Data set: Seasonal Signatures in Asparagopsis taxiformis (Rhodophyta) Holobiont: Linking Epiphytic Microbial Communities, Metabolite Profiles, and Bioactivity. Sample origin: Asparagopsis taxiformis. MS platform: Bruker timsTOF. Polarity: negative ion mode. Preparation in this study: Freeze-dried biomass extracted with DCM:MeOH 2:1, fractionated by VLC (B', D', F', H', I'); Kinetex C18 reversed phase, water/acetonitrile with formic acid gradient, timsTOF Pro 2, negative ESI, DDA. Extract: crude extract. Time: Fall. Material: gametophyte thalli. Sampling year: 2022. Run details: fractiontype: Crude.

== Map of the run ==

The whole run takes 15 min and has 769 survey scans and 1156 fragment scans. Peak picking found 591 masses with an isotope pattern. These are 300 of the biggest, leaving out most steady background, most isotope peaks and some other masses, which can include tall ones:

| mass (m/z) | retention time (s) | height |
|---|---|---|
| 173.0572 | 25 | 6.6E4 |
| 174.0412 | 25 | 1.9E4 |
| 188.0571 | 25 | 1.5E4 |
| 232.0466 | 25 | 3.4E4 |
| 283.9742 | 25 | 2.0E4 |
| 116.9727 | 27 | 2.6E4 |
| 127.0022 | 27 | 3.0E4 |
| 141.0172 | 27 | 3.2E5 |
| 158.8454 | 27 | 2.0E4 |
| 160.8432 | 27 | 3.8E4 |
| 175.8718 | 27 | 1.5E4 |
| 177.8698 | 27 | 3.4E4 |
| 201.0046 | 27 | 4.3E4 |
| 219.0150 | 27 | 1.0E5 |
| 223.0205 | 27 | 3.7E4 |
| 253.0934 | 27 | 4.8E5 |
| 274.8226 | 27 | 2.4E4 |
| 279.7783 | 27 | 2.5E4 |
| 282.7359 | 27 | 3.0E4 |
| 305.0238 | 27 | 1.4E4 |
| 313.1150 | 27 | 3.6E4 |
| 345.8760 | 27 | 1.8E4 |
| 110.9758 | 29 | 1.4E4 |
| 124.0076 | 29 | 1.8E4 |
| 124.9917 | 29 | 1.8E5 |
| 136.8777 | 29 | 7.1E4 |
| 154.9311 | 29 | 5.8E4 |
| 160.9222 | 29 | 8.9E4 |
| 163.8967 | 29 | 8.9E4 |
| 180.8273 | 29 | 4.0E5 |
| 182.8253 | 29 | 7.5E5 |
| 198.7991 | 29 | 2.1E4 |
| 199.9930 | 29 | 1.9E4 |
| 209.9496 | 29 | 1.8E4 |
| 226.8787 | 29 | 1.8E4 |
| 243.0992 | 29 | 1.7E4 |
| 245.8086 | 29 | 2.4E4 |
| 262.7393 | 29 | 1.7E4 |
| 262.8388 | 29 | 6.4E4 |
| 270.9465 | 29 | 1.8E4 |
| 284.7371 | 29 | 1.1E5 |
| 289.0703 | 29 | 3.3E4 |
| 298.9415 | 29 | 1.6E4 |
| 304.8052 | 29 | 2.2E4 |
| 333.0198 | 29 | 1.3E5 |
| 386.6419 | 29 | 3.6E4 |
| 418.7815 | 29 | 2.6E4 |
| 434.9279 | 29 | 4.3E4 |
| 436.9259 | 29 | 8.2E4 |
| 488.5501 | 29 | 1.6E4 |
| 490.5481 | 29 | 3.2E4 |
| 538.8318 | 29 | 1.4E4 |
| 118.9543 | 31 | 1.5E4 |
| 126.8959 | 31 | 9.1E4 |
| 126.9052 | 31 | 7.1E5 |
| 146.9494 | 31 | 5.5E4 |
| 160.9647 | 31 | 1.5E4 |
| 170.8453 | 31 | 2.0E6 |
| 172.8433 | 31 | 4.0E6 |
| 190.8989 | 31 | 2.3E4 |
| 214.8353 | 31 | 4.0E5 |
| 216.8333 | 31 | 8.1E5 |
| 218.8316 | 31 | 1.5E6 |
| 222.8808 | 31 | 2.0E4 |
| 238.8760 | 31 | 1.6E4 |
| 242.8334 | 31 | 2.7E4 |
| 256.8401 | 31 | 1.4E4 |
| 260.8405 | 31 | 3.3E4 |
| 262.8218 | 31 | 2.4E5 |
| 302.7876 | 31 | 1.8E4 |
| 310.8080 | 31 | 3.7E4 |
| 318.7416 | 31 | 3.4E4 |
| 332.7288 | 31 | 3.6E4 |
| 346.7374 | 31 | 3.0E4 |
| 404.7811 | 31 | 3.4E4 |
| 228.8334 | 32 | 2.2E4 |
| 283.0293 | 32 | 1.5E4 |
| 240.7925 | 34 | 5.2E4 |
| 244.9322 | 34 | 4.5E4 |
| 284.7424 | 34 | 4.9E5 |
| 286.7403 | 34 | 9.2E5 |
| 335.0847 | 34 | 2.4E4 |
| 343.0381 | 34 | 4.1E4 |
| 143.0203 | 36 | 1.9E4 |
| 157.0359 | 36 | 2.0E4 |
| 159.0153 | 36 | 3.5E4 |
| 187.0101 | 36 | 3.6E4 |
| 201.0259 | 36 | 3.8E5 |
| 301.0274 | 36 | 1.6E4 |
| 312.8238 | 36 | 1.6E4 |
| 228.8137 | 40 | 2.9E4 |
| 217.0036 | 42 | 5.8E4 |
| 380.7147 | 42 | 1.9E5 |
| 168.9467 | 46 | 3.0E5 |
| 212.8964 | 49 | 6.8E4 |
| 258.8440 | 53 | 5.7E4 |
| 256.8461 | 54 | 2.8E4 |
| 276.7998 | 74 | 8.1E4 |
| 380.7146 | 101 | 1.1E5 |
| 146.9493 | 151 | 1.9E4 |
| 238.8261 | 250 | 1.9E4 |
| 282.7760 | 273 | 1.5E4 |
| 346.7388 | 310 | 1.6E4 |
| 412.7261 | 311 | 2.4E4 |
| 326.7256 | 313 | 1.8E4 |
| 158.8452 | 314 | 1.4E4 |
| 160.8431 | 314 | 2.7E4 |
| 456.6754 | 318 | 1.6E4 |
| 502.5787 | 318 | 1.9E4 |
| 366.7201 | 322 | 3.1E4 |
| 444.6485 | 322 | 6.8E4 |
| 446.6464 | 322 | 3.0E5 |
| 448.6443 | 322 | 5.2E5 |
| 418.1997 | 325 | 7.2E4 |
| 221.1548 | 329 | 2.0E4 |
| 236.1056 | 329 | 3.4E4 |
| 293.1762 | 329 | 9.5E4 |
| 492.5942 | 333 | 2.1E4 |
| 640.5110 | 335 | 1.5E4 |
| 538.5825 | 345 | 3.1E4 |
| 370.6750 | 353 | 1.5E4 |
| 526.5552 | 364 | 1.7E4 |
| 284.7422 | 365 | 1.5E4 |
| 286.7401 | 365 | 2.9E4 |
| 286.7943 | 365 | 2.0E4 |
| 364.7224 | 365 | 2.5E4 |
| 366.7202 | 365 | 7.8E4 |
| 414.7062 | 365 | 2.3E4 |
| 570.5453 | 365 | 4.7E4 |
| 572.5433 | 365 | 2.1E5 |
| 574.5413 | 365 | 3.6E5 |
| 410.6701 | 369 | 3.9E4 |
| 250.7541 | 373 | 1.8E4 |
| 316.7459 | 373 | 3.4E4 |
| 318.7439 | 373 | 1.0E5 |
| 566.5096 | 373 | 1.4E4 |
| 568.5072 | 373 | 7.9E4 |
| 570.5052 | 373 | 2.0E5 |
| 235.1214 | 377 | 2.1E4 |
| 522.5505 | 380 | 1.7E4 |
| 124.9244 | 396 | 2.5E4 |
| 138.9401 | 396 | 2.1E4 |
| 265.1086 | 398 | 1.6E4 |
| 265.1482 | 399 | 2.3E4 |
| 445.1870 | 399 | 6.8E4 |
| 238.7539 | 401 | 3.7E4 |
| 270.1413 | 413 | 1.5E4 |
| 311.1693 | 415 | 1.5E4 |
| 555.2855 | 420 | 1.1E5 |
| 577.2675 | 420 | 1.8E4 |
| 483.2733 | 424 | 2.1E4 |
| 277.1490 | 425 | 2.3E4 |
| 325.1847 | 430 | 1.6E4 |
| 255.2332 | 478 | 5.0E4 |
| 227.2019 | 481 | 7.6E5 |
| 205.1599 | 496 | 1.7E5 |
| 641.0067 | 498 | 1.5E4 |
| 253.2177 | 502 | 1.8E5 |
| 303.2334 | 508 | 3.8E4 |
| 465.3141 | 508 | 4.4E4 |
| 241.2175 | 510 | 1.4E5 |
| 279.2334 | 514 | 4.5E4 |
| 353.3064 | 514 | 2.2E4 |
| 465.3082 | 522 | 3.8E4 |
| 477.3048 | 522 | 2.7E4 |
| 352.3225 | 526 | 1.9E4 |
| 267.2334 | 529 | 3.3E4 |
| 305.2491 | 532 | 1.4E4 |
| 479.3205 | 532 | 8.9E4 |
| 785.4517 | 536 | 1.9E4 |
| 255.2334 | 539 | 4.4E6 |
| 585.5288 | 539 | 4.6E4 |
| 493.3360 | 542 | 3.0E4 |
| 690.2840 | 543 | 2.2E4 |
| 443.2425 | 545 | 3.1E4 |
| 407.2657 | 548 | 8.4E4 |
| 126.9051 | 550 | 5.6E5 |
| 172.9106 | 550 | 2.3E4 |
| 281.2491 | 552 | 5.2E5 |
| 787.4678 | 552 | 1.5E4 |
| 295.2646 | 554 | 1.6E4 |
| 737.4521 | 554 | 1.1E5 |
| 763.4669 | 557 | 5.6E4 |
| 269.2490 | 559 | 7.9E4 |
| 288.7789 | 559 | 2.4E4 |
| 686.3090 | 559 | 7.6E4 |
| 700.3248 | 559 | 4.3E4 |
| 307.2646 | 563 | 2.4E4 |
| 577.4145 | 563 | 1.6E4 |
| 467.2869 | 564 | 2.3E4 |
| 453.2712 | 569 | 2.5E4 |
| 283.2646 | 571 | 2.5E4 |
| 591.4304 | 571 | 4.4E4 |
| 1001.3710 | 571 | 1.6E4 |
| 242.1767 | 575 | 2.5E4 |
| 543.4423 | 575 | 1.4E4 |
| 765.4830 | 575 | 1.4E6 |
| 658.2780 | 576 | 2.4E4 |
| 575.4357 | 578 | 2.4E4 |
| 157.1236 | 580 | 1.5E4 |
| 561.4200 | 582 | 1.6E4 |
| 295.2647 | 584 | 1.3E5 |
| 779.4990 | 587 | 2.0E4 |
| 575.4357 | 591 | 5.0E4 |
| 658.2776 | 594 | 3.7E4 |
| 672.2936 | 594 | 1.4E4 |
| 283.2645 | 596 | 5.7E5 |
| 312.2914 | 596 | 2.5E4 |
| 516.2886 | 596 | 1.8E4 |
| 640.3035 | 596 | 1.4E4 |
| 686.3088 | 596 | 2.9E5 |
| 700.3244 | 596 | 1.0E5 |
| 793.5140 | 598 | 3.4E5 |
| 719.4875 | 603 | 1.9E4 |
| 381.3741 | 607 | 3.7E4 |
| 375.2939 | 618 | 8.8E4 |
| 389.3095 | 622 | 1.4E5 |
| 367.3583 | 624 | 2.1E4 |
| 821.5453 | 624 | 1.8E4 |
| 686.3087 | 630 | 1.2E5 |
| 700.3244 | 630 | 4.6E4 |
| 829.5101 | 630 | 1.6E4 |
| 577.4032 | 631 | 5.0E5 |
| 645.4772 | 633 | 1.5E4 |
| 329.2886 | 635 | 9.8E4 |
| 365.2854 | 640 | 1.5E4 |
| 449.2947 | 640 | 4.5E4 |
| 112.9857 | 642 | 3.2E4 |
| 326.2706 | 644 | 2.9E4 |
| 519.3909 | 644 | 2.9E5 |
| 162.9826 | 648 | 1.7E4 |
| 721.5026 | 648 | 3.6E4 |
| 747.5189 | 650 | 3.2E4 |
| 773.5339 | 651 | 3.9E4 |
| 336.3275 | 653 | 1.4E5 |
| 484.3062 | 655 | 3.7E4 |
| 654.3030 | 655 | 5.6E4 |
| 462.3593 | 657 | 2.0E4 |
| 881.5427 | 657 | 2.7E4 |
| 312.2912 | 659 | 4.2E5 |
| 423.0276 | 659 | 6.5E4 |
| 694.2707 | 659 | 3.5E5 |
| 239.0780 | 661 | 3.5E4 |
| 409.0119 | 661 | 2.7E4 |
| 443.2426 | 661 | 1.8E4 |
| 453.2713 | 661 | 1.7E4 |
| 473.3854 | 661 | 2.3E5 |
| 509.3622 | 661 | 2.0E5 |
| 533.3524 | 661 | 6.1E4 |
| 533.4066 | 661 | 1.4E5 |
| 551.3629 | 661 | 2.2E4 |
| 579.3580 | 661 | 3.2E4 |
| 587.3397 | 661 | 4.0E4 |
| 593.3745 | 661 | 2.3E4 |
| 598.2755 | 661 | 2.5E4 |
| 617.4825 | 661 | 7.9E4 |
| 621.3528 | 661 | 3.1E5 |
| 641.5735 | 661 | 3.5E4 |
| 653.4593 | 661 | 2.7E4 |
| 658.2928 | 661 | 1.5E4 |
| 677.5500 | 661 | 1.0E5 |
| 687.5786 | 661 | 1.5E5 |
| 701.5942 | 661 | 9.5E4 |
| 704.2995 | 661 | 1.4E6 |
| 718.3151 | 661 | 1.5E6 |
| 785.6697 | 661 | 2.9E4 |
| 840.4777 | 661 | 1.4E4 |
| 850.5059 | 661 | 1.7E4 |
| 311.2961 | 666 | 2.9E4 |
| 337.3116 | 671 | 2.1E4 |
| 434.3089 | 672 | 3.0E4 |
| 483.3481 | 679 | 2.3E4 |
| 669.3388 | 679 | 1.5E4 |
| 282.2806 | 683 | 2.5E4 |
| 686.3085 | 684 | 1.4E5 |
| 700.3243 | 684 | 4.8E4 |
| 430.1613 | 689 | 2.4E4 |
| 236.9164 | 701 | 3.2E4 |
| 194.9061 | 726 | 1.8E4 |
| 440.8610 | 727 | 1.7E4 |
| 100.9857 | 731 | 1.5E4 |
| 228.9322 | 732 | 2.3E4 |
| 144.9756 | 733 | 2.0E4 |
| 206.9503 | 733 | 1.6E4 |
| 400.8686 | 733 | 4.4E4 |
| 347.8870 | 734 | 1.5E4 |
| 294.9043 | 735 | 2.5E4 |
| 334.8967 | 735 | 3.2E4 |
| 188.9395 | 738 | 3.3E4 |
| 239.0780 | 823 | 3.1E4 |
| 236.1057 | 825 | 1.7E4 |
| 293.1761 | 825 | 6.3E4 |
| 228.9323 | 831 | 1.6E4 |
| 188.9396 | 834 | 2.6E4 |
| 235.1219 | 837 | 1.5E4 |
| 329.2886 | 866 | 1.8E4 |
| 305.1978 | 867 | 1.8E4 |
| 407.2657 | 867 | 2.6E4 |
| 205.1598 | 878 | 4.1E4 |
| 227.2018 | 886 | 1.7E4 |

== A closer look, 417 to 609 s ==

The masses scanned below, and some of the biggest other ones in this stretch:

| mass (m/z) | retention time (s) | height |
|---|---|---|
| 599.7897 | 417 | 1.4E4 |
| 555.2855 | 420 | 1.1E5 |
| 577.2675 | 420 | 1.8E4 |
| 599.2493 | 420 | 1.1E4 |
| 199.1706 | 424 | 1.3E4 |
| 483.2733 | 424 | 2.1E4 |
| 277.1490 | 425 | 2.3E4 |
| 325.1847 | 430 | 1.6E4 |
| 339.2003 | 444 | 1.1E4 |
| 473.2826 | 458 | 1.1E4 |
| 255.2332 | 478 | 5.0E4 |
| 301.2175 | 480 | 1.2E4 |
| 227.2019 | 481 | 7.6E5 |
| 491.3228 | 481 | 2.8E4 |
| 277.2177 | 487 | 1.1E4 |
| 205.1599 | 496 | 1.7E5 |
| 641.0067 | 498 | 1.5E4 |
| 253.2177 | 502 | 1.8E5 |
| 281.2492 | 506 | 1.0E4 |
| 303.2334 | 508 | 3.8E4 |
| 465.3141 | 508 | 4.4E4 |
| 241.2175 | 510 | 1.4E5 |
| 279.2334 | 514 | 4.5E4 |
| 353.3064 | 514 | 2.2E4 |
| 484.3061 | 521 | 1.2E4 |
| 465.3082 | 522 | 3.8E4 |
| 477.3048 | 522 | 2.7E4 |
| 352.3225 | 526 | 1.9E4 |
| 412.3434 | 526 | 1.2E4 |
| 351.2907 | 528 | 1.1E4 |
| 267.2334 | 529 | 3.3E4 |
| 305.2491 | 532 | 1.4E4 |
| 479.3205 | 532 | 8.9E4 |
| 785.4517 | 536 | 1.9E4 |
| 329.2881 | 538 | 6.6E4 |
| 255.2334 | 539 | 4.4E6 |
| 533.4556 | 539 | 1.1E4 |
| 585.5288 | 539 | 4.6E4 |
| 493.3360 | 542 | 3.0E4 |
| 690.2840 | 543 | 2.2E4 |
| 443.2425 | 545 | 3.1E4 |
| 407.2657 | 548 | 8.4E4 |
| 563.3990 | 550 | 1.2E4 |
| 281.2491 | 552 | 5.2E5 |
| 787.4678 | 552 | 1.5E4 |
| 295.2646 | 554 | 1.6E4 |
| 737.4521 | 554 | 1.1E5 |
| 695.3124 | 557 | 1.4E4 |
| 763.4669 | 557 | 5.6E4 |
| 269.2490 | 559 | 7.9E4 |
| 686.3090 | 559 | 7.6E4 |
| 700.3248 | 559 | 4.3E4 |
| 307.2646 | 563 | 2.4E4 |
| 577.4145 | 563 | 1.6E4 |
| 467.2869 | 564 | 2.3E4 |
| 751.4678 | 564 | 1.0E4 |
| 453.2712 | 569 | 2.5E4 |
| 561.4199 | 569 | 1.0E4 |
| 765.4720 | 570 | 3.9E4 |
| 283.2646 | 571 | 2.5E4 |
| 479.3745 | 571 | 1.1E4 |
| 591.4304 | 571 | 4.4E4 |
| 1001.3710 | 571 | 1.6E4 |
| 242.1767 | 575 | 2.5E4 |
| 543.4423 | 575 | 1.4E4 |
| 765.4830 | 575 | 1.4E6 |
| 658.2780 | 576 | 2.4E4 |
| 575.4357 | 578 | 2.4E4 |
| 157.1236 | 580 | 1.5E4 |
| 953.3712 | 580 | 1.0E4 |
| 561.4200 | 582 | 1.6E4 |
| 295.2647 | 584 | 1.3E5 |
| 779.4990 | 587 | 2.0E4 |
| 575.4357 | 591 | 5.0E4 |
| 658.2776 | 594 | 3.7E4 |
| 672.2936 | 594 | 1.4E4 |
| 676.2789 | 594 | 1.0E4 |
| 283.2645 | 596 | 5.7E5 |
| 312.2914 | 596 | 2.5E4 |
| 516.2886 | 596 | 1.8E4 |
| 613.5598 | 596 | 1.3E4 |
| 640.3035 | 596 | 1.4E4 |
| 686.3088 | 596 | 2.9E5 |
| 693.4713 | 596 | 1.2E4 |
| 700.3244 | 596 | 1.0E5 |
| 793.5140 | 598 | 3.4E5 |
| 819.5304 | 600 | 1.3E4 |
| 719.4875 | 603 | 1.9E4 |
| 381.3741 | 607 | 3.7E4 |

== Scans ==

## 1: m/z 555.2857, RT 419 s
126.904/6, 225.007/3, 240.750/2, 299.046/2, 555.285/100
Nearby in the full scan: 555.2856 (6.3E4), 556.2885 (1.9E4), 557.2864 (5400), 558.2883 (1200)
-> Ion formula probably C25H47O11S-.

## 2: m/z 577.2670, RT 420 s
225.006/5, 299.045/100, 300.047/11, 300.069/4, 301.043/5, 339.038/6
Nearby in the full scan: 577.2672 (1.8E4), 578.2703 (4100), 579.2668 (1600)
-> Probably SQMG 16:0, C25H48O11S, as [M+Na-2H]-. Another ion of the same compound would help confirm this. Estimated probability 0.77.
Annotated peaks:
- 339.038: C9H16NaO10S-
- 299.045: C9H15O9S-

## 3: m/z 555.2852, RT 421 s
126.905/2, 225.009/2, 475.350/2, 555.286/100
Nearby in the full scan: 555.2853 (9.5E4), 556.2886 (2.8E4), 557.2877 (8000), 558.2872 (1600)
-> Comes out with scan 2, and together they fit one molecule, C25H48O11S, as [M+Na-2H]- there and [M-H]- here. That would make the ion C25H47O11S-.

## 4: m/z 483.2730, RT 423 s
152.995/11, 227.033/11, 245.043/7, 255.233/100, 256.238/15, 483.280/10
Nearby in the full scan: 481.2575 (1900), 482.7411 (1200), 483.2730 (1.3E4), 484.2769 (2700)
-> [M-H]- of LPG 16:0, C22H45O9P (rule-based lipid annotation). Branching and the place of the chain on the backbone are not determined.
Annotated peaks:
- 255.233: C16H31O2-
- 245.043: C6H14O8P-
- 227.033: C6H12O7P-
- 152.995: C3H6O5P-

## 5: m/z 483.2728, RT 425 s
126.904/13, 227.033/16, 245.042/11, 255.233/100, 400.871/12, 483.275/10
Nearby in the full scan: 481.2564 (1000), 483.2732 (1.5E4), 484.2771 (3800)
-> A weak lead: LPG 16:0, C22H45O9P, [M-H]-. Estimated probability 0.52.
Annotated peaks:
- 483.275: C22H44O9P- precursor
- 255.233: C16H31O2-
- 227.033: C6H12O7P-

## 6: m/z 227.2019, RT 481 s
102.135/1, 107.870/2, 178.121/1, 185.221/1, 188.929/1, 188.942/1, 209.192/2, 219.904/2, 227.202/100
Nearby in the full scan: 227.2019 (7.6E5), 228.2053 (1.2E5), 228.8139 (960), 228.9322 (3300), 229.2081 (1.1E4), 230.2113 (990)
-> Ion formula probably C14H27O2-.

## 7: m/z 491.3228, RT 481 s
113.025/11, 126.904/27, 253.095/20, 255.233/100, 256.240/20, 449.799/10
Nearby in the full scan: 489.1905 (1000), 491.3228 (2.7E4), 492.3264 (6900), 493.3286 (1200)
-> A weak lead: MGMG 16:0, C25H48O9, [M-H]-. A better scan would help confirm this. Estimated probability 0.52.
Annotated peaks:
- 255.233: C16H31O2-
- 113.025: C5H5O3-

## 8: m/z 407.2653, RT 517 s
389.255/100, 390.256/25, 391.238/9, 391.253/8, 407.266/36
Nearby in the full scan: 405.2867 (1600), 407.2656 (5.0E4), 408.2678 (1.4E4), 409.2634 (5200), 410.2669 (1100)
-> Ion formula probably C20H39O8-. A better scan would help confirm this. Estimated probability 0.79.
Annotated peaks:
- 407.266: C20H39O8- precursor
- 389.255: C20H37O7- (loss of H2O)

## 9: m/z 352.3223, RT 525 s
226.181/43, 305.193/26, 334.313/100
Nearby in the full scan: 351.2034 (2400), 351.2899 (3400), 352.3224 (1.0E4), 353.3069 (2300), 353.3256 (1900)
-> Ion C22H42NO2-, likely [M-H]- of C22H43NO2; structure open. Estimated probability 0.85.
Annotated peaks:
- 334.313: C22H40NO- (loss of H2O)
- 226.181: C13H24NO2- (loss of C9H18)
Possible structures for C22H43NO2 [M-H]- (probability):
- 4-[[(Z)-octadec-9-enyl]amino]butanoic acid, CCCCCCCCC=CCCCCCCCCNCCCC(=O)O, p=0.10
- CCCCCCC=CCCCCCCCCNCCCCCC(=O)O (in silico), p=0.03
- something else, p=0.87

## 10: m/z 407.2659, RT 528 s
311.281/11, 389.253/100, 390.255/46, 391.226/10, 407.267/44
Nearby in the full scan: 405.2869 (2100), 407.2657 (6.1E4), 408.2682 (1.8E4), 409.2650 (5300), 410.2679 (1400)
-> Ion formula probably C20H39O8-. A better scan would help confirm this. Estimated probability 0.82.
Annotated peaks:
- 407.267: C20H39O8- precursor
- 389.253: C20H37O7- (loss of H2O)

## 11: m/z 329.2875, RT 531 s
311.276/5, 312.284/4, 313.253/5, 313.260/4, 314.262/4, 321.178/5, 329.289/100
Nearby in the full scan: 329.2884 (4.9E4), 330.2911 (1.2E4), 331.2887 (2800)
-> Ion formula probably C20H41OS-. A better scan would help confirm this.

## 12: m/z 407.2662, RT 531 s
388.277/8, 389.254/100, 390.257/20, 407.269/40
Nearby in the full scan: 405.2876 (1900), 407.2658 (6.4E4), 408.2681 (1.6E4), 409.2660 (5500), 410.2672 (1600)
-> Ion formula probably C20H39O8-. A better scan would help confirm this. Estimated probability 0.79.
Annotated peaks:
- 407.269: C20H39O8- precursor
- 389.254: C20H37O7- (loss of H2O)

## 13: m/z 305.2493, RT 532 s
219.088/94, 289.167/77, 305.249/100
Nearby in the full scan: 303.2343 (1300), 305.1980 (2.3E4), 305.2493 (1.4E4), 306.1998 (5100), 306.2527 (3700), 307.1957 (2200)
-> Ion formula probably C20H33O2-. A better scan would help confirm this. The spectrum may be mixed.

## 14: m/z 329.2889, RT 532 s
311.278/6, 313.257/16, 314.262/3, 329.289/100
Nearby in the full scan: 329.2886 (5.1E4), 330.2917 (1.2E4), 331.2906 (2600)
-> Ion formula probably C20H41OS-. A better scan would help confirm this. Estimated probability 0.77.
Annotated peaks:
- 329.289: C20H41OS- precursor
- 313.257: C19H37OS- (loss of CH4)
- 311.278: C20H39S- (loss of H2O)

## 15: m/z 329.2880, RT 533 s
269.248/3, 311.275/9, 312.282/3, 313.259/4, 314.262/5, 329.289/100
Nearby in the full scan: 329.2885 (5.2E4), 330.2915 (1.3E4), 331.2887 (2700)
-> Ion formula probably C20H41OS-. A better scan would help confirm this.

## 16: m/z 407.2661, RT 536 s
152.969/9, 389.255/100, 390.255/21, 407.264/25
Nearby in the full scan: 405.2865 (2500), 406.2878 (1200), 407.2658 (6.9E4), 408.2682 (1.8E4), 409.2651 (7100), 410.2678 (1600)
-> Ion formula probably C20H39O8-. A better scan would help confirm this. Estimated probability 0.79.
Annotated peaks:
- 407.264: C20H39O8- precursor
- 389.255: C20H37O7- (loss of H2O)

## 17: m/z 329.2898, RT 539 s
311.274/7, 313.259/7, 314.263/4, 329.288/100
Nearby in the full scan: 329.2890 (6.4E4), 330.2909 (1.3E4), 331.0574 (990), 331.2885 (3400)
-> Ion formula probably C20H41OS-. A better scan would help confirm this.

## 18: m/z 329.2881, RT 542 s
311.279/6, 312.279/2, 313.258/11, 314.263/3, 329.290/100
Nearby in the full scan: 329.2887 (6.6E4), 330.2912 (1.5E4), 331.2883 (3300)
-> Ion formula probably C20H41OS-. A better scan would help confirm this. Estimated probability 0.79.
Annotated peaks:
- 329.290: C20H41OS- precursor
- 313.258: C19H37OS- (loss of CH4)

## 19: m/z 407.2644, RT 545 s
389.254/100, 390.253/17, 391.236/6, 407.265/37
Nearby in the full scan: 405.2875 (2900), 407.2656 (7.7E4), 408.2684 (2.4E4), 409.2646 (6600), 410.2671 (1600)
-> The ion is C20H39O8-. A better scan would help confirm this. Estimated probability 0.91.
Annotated peaks:
- 407.265: C20H39O8- precursor
- 389.254: C20H37O7- (loss of H2O)

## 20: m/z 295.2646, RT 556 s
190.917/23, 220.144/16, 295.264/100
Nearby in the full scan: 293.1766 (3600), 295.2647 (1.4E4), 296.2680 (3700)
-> The ion is C19H35O2-. A better scan would help confirm this.

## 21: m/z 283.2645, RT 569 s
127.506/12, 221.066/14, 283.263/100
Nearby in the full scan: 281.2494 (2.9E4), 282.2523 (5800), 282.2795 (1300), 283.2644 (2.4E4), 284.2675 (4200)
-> The ion is C18H35O2-. A better scan would help confirm this.

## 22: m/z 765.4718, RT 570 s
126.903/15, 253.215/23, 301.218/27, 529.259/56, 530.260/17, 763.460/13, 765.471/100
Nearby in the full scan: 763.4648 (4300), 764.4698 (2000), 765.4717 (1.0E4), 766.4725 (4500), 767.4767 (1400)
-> Ion formula probably C42H70O10P-.
Annotated peaks:
- 765.471: C42H70O10P- precursor
- 529.259: C26H42O9P-
- 301.218: C20H29O2-

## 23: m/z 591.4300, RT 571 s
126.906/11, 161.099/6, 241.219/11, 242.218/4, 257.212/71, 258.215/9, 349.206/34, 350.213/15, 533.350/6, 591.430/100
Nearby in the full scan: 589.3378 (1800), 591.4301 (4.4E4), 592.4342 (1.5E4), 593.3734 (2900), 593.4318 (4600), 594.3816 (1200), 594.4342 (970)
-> Ranked ion formulas (unconfirmed): C34H60N2O4P-, score 0.10.

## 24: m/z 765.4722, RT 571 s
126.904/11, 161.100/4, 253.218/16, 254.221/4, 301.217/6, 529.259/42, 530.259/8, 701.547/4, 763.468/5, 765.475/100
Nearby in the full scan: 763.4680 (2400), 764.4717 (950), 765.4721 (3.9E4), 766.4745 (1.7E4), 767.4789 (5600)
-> Ion formula probably C42H70O10P-.
Annotated peaks:
- 529.259: C26H42O9P-
- 301.217: C20H29O2-
- 253.218: C16H29O2-

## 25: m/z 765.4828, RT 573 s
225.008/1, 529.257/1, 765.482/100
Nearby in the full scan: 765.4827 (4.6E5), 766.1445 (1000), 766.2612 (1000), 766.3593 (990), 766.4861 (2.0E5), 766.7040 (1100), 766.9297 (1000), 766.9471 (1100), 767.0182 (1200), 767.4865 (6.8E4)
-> The ion is C39H73O12S-. A better scan would help confirm this.

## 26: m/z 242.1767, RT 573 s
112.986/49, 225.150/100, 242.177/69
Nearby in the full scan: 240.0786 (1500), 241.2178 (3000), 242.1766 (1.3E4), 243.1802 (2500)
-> Ion C13H24NO3-, likely [M-H]- of C13H25NO3; structure open. Estimated probability 0.86.
Annotated peaks:
- 242.177: C13H24NO3- precursor
- 225.150: C13H21O3- (loss of NH3)
Possible structures for C13H25NO3 [M-H]- (probability):
- 2-amino-4-oxotridecanoic acid, CCCCCCCCCC(=O)CC(N)C(=O)O, p=0.09
- 13-amino-13-oxotridecanoic acid, NC(=O)CCCCCCCCCCCC(=O)O (in silico), p=0.07
- something else, p=0.84

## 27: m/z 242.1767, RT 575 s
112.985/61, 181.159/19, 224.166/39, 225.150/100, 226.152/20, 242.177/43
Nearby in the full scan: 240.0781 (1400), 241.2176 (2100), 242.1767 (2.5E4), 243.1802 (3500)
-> Ion C13H24NO3-, likely [M-H]- of C13H25NO3; structure open. Estimated probability 0.84.
Annotated peaks:
- 242.177: C13H24NO3- precursor
- 225.150: C13H21O3- (loss of NH3)
- 224.166: C13H22NO2- (loss of H2O)
- 181.159: C12H21O- (loss of CH3NO2)
Possible structures for C13H25NO3 [M-H]- (probability):
- 2-amino-4-oxotridecanoic acid, CCCCCCCCCC(=O)CC(N)C(=O)O, p=0.09
- 13-amino-13-oxotridecanoic acid, NC(=O)CCCCCCCCCCCC(=O)O (in silico), p=0.07
- something else, p=0.84

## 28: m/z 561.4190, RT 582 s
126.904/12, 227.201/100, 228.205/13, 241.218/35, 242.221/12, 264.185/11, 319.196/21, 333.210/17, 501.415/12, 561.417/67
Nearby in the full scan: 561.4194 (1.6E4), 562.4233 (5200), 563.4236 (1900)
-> Ion formula probably C31H61O6S-. Estimated probability 0.61.
Annotated peaks:
- 561.417: C31H61O6S- precursor
- 501.415: C29H57O6- (loss of C2H4S)
- 333.210: C17H33O4S-
- 319.196: C16H31O4S-
- 241.218: C15H29O2-
- 227.201: C14H27O2-

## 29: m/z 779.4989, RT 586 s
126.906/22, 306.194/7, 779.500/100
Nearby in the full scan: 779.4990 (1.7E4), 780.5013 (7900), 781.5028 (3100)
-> Ion formula probably C40H75O12S-. A better scan would help confirm this.

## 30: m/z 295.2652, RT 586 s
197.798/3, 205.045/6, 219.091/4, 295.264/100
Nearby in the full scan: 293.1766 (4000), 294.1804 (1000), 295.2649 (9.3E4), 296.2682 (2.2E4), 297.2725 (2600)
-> Ion formula probably C19H35O2-.

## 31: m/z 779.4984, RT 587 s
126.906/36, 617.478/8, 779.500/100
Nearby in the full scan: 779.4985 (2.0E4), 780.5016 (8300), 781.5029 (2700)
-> Ion formula probably C40H75O12S-. A better scan would help confirm this.

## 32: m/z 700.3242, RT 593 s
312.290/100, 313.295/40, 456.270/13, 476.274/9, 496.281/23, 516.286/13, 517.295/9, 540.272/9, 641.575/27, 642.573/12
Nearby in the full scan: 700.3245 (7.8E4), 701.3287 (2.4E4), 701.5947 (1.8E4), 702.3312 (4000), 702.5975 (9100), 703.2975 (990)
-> Ranked ion formulas (unconfirmed): C40H47FN3O5S-, score 0.17.

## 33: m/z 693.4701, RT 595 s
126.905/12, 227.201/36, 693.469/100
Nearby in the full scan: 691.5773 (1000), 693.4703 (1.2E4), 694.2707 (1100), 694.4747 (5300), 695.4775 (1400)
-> Ion C36H70O10P-, likely [M-H]- of C36H71O10P; structure open. Estimated probability 0.72.
Annotated peaks:
- 693.469: C36H70O10P- precursor
- 227.201: C14H27O2-
Possible structures for C36H71O10P [M-H]- (probability):
- CCCCCCCCCCCCCC(=O)OCC(COP(=O)(O)OCC(O)C(C)(C)O)OC(=O)CCCCCCCCCCCCC, p=0.13
- something else, p=0.87

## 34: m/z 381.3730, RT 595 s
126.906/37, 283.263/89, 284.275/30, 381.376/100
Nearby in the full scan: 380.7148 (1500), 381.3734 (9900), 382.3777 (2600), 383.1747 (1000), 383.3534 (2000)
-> Ion C25H49O2-, likely [M-H]- of C25H50O2; structure open. Estimated probability 0.82. Class: Fatty Acyls. A better scan would help confirm this.
Annotated peaks:
- 381.376: C25H49O2- precursor
- 283.263: C18H35O2- (loss of C7H14)

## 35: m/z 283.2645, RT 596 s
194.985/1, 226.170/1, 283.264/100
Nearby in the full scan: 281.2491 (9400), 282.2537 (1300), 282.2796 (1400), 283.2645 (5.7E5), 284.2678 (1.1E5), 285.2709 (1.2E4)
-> The ion is C18H35O2-. A better scan would help confirm this.

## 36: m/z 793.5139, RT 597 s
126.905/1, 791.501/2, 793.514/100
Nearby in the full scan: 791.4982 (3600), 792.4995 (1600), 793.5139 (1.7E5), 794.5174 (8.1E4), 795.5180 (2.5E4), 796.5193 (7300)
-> Ion formula probably C41H77O12S-. A better scan would help confirm this.

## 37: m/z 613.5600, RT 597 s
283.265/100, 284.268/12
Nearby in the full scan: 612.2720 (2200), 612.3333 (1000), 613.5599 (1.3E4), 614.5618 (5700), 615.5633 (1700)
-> Ranked ion formulas (unconfirmed): C38H77O3S-, score 0.08.

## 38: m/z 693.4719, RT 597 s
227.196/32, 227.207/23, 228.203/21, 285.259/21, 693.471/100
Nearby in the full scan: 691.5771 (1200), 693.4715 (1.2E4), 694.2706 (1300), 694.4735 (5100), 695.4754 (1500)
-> Ion formula probably C36H70O10P-.

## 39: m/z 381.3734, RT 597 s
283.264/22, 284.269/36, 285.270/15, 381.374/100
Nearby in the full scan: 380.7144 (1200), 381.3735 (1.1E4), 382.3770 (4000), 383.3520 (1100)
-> Ion C25H49O2-, likely [M-H]- of C25H50O2; structure open.

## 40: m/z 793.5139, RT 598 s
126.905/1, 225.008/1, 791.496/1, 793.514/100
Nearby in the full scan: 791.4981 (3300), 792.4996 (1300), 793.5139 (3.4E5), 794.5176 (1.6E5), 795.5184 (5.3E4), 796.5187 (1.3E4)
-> Ion formula probably C41H77O12S-. A better scan would help confirm this.

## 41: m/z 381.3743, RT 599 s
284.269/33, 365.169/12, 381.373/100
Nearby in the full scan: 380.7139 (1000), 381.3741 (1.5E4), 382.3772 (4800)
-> Ion formula probably C25H49O2-. A better scan would help confirm this.

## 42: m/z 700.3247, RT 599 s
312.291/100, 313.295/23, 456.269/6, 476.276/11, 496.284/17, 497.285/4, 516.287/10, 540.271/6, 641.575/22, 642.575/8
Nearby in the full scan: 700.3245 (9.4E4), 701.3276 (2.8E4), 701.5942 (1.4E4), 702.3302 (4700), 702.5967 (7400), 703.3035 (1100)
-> Formula only (level 4): C37H44FN7O6, [M-H]-.
Annotated peaks:
- 540.271: C30H34N7O3- (loss of C7H9FO3)

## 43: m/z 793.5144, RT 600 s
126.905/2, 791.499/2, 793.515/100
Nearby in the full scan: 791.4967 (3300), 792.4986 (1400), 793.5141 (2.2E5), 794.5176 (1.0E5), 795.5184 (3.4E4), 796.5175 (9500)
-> Ion formula probably C41H77O12S-. A better scan would help confirm this.

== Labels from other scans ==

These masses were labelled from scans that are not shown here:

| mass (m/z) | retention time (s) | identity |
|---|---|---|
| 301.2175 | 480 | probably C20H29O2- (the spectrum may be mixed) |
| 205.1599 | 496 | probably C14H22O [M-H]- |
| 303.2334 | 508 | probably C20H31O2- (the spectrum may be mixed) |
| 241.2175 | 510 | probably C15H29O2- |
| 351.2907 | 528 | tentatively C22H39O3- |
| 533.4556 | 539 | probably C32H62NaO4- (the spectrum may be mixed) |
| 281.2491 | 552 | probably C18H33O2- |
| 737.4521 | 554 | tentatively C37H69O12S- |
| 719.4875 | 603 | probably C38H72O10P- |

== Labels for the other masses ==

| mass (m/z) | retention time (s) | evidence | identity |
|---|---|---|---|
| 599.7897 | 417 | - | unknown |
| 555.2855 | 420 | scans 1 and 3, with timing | probably [M-H]- of the molecule that gives 577.2675 (likely SQMG 16:0) |
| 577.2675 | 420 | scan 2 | likely SQMG 16:0, C25H48O11S [M+Na-2H]- |
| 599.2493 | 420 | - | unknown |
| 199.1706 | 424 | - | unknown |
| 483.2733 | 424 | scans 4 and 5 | LPG 16:0, C22H45O9P [M-H]- |
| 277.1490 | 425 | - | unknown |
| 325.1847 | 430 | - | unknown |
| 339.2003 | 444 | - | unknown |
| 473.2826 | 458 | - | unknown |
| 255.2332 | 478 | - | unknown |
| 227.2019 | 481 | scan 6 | tentatively C14H27O2- |
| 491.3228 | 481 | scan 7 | tentatively MGMG 16:0, C25H48O9 [M-H]- |
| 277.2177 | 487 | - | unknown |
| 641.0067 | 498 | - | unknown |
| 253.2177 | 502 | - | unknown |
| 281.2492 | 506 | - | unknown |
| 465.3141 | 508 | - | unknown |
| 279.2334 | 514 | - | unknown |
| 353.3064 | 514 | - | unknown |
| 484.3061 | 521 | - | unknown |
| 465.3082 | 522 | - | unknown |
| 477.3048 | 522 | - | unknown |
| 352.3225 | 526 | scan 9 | probably C22H43NO2 [M-H]- |
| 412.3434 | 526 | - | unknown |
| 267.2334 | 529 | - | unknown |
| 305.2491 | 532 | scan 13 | tentatively C20H33O2- (the spectrum may be mixed) |
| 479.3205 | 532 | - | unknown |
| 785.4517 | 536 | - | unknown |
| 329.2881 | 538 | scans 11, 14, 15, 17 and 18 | tentatively C20H41OS- |
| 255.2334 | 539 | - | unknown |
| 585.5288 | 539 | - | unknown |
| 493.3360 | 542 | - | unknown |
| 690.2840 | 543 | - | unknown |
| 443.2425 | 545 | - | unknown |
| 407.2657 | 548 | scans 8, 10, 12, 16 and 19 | tentatively C20H39O8- |
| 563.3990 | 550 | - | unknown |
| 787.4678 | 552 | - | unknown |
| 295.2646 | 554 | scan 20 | probably C19H35O2- |
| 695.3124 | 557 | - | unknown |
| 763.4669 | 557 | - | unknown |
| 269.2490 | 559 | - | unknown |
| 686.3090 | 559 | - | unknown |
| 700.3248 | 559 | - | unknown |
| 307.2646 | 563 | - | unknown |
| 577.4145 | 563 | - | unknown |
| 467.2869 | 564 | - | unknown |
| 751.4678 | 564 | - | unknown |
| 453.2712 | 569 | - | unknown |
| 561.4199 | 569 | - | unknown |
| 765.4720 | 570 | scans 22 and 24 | tentatively C42H70O10P- |
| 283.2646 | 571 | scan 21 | probably C18H35O2- |
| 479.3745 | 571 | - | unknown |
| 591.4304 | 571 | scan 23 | unknown |
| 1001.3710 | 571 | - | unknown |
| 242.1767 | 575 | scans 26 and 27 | probably C13H25NO3 [M-H]- |
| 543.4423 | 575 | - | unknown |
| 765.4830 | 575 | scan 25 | probably C39H73O12S- |
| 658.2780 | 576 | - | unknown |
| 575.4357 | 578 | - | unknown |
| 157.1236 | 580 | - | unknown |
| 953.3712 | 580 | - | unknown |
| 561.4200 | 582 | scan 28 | tentatively C31H61O6S- |
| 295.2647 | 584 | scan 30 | tentatively C19H35O2- |
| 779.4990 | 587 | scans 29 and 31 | tentatively C40H75O12S- |
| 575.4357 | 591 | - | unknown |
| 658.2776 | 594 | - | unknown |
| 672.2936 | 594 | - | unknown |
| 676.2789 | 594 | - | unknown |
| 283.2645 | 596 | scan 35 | probably C18H35O2- |
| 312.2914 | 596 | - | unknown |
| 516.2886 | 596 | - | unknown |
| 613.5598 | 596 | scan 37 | unknown |
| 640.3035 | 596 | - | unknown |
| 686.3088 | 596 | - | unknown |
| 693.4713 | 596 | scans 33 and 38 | probably C36H71O10P [M-H]- |
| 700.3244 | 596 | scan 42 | probably C37H44FN7O6 [M-H]- |
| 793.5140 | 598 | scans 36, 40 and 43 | tentatively C41H77O12S- |
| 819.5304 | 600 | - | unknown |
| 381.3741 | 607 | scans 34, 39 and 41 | probably C25H50O2 [M-H]- |

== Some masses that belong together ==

- At 420 s, 2 masses probably come from one molecule, likely SQMG 16:0 (C25H48O11S): 577.2675 [M+Na-2H]- and 555.2855 [M-H]-.